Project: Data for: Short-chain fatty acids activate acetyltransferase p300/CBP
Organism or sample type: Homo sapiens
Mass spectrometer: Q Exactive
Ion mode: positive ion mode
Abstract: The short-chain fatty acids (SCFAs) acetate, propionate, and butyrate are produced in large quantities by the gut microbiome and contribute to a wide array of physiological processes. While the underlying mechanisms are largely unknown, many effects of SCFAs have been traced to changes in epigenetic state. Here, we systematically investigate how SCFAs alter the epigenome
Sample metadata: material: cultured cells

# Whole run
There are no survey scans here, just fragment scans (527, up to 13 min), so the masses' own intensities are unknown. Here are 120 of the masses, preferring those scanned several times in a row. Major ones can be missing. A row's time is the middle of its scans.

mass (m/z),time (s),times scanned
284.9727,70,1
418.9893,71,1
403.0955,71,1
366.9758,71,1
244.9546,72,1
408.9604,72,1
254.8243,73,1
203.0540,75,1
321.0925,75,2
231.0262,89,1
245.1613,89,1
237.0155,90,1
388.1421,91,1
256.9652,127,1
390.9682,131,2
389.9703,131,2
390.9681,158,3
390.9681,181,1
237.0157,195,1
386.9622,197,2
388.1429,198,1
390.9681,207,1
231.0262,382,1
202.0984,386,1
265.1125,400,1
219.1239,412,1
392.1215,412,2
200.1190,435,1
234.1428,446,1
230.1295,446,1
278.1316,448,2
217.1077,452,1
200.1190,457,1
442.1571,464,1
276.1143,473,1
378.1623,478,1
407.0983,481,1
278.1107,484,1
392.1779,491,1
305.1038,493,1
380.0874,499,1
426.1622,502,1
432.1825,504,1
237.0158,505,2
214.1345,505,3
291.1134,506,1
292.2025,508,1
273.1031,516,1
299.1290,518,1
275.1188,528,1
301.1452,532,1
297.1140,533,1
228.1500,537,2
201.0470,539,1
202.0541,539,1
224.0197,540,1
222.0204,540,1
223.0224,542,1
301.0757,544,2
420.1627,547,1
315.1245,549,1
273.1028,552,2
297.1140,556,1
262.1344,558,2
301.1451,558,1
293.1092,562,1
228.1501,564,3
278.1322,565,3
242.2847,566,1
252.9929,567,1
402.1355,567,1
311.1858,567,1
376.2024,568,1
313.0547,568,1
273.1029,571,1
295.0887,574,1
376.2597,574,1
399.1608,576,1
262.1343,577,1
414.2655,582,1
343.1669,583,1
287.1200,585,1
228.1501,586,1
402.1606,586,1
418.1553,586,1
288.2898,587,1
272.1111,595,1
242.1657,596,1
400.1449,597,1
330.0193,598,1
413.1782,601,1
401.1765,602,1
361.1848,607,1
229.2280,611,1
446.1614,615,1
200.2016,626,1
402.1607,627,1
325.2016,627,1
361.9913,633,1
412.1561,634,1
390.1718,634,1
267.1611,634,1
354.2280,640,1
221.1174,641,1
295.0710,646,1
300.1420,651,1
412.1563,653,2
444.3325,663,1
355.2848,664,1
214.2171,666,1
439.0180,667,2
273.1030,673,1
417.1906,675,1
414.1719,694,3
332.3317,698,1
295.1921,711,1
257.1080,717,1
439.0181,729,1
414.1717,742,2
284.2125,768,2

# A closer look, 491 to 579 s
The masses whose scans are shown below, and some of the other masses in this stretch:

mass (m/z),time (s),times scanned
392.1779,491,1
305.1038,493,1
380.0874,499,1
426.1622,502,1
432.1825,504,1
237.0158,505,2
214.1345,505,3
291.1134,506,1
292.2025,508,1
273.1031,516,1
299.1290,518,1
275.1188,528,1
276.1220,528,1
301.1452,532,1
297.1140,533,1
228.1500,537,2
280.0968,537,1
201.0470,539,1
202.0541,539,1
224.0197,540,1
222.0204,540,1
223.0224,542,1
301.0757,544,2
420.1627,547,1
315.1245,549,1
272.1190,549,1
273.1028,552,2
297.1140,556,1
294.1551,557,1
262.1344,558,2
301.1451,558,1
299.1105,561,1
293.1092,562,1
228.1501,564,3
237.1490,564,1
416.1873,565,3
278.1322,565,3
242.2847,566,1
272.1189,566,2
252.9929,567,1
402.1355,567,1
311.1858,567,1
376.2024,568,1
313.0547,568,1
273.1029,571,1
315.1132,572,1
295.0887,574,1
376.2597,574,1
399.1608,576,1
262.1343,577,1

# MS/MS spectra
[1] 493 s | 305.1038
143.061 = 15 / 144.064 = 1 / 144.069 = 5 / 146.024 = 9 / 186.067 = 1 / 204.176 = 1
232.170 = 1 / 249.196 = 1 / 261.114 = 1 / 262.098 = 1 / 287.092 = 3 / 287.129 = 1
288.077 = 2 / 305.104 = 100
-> C17H13N4O2+; most likely C17H12N4O2 as [M+H]+. No structure assigned.
Fragment ions: 305.104 C17H13N4O2+ (precursor); 288.077 C17H10N3O2+ (NH3 lost); 262.098 C16H12N3O+ (HNCO lost); 261.114 C16H13N4+ (CO2 lost); 186.067 C10H8N3O+; 144.069 C9H8N2+•; 143.061 C9H7N2+
Candidates for C17H12N4O2 [M+H]+, with the chance of each: O=c1[nH]c2ccccc2c(=O)n1N=Cc1c[nH]c2ccccc12: 21%; O=c1[nH]c2ccccc2c(=O)n1Nc1ccc2ccccc2n1 (in silico): 13%; something else: 66%

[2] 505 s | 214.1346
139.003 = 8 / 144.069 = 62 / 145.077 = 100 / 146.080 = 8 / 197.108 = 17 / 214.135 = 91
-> C13H16N3+; most likely C13H15N3 as [M+H]+. No structure assigned.
Fragment ions: 214.135 C13H16N3+ (precursor); 197.108 C13H13N2+ (NH3 lost); 145.077 C9H9N2+ (C4H7N lost); 144.069 C9H8N2+•

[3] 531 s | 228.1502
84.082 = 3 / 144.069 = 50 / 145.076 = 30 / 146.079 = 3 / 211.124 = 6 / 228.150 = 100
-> C14H18N3+; most likely C14H17N3 as [M+H]+. No structure assigned.
Fragment ions: 228.150 C14H18N3+ (precursor); 211.124 C14H15N2+ (NH3 lost); 145.076 C9H9N2+ (C5H9N lost); 144.069 C9H8N2+•; 84.082 C5H10N+

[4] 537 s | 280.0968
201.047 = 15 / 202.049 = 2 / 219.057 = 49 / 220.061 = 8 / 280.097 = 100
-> Tentative composition C18H16OP+. What was isolated is the M+1 isotope of that ion.

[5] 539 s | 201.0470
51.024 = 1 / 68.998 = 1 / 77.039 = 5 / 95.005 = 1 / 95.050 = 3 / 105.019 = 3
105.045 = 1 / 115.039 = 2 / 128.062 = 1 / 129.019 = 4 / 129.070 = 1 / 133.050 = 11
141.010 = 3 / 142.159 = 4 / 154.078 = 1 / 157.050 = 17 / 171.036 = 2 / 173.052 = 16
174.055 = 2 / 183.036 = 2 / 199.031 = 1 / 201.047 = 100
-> Tentative composition C12H10OP+. A better scan would help confirm this.

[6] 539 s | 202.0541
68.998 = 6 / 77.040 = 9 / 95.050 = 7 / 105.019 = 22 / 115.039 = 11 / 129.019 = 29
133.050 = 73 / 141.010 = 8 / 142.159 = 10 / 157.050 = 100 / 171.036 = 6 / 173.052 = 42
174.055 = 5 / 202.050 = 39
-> By mass alone: 115.039 C5H7O3+, 95.050 C6H7O+.

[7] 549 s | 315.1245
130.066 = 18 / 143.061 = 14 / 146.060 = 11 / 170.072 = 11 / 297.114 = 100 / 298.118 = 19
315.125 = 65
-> C19H15N4O+; most likely C19H14N4O as [M+H]+. No structure assigned.
Fragment ions: 315.125 C19H15N4O+ (precursor); 297.114 C19H13N4+ (H2O lost); 170.072 C10H8N3+; 146.060 C9H8NO+; 143.061 C9H7N2+; 130.066 C9H8N+
Candidates for C19H14N4O [M+H]+, with the chance of each: O=C(NNc1ccc2ccccc2n1)c1ccc2ccccc2n1 (in silico): 16%; something else: 84%

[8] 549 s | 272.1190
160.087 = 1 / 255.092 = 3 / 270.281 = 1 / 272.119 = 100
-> C18H14N3+; most likely C18H13N3 as [M+H]+. No structure assigned.
Fragment ions: 272.119 C18H14N3+ (precursor); 255.092 C18H11N2+ (NH3 lost)
Candidates for C18H13N3 [M+H]+, with the chance of each: Nc1nc2ccccc2cc1-c1ccc2ccccc2n1 (in silico): 8%; N-isoquinolin-1-ylisoquinolin-1-amine, c1ccc2c(Nc3nccc4ccccc34)nccc2c1: 4%; 2-amino-4,6-diphenylpyridine-3-carbonitrile, N#Cc1c(-c2ccccc2)cc(-c2ccccc2)nc1N: 4%; 2-naphthalen-1-ylquinazolin-4-amine, Nc1nc(-c2cccc3ccccc23)nc2ccccc12: 3%; something else: 81%

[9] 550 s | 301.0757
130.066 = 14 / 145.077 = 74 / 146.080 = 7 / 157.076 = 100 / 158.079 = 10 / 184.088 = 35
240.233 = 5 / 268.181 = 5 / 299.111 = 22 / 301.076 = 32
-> Tentative composition C18H15NaOP+. This ion alone may not settle the call.

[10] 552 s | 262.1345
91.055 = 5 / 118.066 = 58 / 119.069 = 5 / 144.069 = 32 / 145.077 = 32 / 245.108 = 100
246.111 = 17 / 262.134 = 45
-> C17H16N3+; most likely C17H15N3 as [M+H]+. No structure assigned.
Fragment ions: 262.134 C17H16N3+ (precursor); 245.108 C17H13N2+ (NH3 lost); 145.077 C9H9N2+; 144.069 C9H8N2+•; 118.066 C8H8N+; 91.055 C7H7+
Candidates for C17H15N3 [M+H]+, with the chance of each: N-[(E)-(2-methylphenyl)methylideneamino]quinolin-2-amine, Cc1ccccc1C=NNc1ccc2ccccc2n1: 47%; N-[(E)-(4-methylphenyl)methylideneamino]quinolin-2-amine, Cc1ccc(C=NNc2ccc3ccccc3n2)cc1: 19%; something else: 34%

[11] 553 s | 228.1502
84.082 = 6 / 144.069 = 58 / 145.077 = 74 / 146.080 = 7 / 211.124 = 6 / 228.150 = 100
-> C14H18N3+; most likely C14H17N3 as [M+H]+. No structure assigned. Class: Quinolines and derivatives.
Fragment ions: 228.150 C14H18N3+ (precursor); 211.124 C14H15N2+ (NH3 lost); 145.077 C9H9N2+ (C5H9N lost); 144.069 C9H8N2+•; 84.082 C5H10N+

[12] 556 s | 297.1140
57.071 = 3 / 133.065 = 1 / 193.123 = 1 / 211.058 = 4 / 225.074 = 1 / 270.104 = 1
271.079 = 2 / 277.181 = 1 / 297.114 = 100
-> Tentative composition C19H13N4+. This ion alone may not settle the call.

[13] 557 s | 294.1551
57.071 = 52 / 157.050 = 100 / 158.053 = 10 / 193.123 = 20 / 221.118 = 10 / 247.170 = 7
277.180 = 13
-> [M+NH4]+ of C12H20O7; best candidate, uncertain: Triethyl citrate, CCOC(=O)CC(O)(CC(=O)OCC)C(=O)OCC.
Fragment ions: 157.050 C7H9O4+; 57.071 C4H9+
Candidates for C12H20O7 [M+NH4]+, with the chance of each: Triethyl citrate, CCOC(=O)CC(O)(CC(=O)OCC)C(=O)OCC: 64%; something else: 36%

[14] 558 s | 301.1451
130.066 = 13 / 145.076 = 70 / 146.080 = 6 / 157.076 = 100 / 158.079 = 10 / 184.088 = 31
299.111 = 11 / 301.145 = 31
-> C19H17N4+; most likely C19H16N4 as [M+H]+. No structure assigned.
Fragment ions: 301.145 C19H17N4+ (precursor); 184.088 C11H10N3+; 157.076 C10H9N2+; 145.076 C9H9N2+; 130.066 C9H8N+

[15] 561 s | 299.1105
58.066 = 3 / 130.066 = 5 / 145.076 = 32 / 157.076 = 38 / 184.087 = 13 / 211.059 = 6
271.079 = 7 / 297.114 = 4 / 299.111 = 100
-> Tentative composition C12H20NaO7+.

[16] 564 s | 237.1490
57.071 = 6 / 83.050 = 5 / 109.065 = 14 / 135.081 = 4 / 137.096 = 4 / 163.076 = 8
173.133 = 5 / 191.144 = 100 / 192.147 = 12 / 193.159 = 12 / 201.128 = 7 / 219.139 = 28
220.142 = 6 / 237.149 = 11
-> C14H21O3+; most likely C14H20O3 as [M+H]+. No structure assigned.
Fragment ions: 237.149 C14H21O3+ (precursor); 219.139 C14H19O2+ (H2O lost); 201.128 C14H17O+ (2 H2O lost); 193.159 C13H21O+ (CO2 lost); 191.144 C13H19O+ (CH2O2 lost); 173.133 C13H17+ (CH2O2 + H2O lost); 163.076 C10H11O2+ (C4H10O lost); 137.096 C9H13O+; 135.081 C9H11O+; 109.065 C7H9O+; 83.050 C5H7O+; 57.071 C4H9+

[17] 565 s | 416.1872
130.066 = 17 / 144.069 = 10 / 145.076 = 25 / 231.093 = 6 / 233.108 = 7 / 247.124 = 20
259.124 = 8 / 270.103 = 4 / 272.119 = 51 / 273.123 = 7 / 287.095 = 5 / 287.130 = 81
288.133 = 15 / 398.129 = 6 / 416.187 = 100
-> By mass alone: 145.076 C9H9N2+, 130.066 C9H8N+.

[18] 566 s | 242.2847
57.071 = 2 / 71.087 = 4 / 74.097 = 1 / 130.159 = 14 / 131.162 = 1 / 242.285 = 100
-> Composition C16H36N+; not identified further.
Fragment ions: 242.285 C16H36N+ (precursor); 130.159 C8H20N+; 74.097 C4H12N+; 71.087 C5H11+; 57.071 C4H9+

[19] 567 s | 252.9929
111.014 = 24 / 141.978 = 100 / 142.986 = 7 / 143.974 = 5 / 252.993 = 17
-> [M+H]+ of C10H8N2S3; best candidate, uncertain: 2-(pyridin-2-yltrisulfanyl)pyridine, c1ccc(SSSc2ccccn2)nc1.
Fragment ions: 252.993 C10H9N2S3+ (precursor); 141.978 C5H4NS2+; 111.014 C5H5NS+•
Candidates for C10H8N2S3 [M+H]+, with the chance of each: 2-(pyridin-2-yltrisulfanyl)pyridine, c1ccc(SSSc2ccccn2)nc1: 52%; 3-(pyridin-3-yltrisulfanyl)pyridine, c1cncc(SSSc2cccnc2)c1: 4%; 4-(pyridin-4-yltrisulfanyl)pyridine, c1cc(SSSc2ccncc2)ccn1: 3%; something else: 41%

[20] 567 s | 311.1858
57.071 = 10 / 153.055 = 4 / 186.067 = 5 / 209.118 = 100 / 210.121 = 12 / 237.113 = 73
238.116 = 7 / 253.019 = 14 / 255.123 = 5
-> C17H27O5+; most likely C17H26O5 as [M+H]+. No structure assigned.
Fragment ions: 255.123 C13H19O5+ (C4H8 lost); 237.113 C13H17O4+ (C4H10O lost); 209.118 C12H17O3+; 153.055 C8H9O3+; 57.071 C4H9+

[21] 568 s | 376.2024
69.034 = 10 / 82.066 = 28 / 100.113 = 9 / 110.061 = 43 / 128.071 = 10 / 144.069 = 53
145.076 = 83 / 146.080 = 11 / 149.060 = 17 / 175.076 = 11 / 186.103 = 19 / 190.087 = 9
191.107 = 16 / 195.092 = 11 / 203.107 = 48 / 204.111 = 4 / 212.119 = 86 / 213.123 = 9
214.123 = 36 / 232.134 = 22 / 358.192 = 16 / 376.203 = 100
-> Tentative formulas, best first: C23H26N3O2+ 0.71; C15H30N5O4S+ 0.29. The first would be C23H25N3O2 as [M+H]+. If C23H26N3O2+: peaks explained: 358.192 C23H24N3O+, 232.134 C14H18NO2+, 214.123 C14H16NO+, 212.119 C13H14N3+, 203.107 C13H15O2+, 195.092 C13H11N2+, 191.107 C12H15O2+, 190.087 C11H12NO2+, 186.103 C11H12N3+, 175.076 C11H11O2+, 149.060 C9H9O2+, 145.076 C9H9N2+, 128.071 C6H10NO2+, 110.061 C6H8NO+, 100.113 C6H14N+, 82.066 C5H8N+, 69.034 C4H5O+. Mass differences fit H2O to 358.192.

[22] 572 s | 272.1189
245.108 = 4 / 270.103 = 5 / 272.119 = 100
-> C18H14N3+; most likely C18H13N3 as [M+H]+. No structure assigned.

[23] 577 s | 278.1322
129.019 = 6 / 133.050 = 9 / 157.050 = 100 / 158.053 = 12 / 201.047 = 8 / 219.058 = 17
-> [M+H]+ of C12H20O7, probably Triethyl citrate, CCOC(=O)CC(O)(CC(=O)OCC)C(=O)OCC. What was isolated is the M+1 isotope of that ion.

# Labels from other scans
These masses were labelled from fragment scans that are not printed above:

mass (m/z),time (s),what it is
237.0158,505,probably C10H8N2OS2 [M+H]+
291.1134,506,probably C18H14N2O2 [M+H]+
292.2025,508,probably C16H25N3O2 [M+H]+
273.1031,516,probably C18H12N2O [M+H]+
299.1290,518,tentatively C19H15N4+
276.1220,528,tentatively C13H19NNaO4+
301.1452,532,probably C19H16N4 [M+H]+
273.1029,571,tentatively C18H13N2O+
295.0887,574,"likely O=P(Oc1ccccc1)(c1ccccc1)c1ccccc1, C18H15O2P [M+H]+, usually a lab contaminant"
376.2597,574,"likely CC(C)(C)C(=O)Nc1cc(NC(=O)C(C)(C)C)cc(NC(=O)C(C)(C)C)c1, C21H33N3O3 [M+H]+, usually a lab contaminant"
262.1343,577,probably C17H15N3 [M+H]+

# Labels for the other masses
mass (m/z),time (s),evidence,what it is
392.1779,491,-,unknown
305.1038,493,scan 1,probably C17H12N4O2 [M+H]+
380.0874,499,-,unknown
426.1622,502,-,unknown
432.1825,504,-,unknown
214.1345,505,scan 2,probably C13H15N3 [M+H]+
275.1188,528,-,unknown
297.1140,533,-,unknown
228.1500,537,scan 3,probably C14H17N3 [M+H]+
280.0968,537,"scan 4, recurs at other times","perhaps an isotope peak of C18H16OP+ (perhaps background, or a peak's tail)"
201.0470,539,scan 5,tentatively C12H10OP+
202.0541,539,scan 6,unknown
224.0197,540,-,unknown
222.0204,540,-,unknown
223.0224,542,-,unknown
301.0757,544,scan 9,tentatively C18H15NaOP+
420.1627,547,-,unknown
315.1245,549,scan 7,probably C19H14N4O [M+H]+
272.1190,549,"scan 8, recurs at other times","probably C18H13N3 [M+H]+ (perhaps background, or a peak's tail)"
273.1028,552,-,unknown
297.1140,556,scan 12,tentatively C19H13N4+
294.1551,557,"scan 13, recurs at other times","tentatively Triethyl citrate, C12H20O7 [M+NH4]+, usually a lab contaminant (perhaps background, or a peak's tail)"
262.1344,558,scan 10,probably C17H15N3 [M+H]+
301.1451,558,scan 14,probably C19H16N4 [M+H]+
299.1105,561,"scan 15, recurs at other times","tentatively C12H20NaO7+ (perhaps background, or a peak's tail)"
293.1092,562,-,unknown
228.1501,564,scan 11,probably C14H17N3 [M+H]+
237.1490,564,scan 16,probably C14H20O3 [M+H]+
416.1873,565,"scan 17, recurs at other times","unknown (perhaps background, or a peak's tail)"
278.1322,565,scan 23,perhaps an isotope peak of C12H21O7+
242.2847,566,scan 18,C16H36N+
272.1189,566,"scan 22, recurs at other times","probably C18H13N3 [M+H]+ (perhaps background, or a peak's tail)"
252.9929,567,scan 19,"tentatively 2-(pyridin-2-yltrisulfanyl)pyridine, C10H8N2S3 [M+H]+"
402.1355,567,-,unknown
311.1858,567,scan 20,probably C17H26O5 [M+H]+
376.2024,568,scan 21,unknown
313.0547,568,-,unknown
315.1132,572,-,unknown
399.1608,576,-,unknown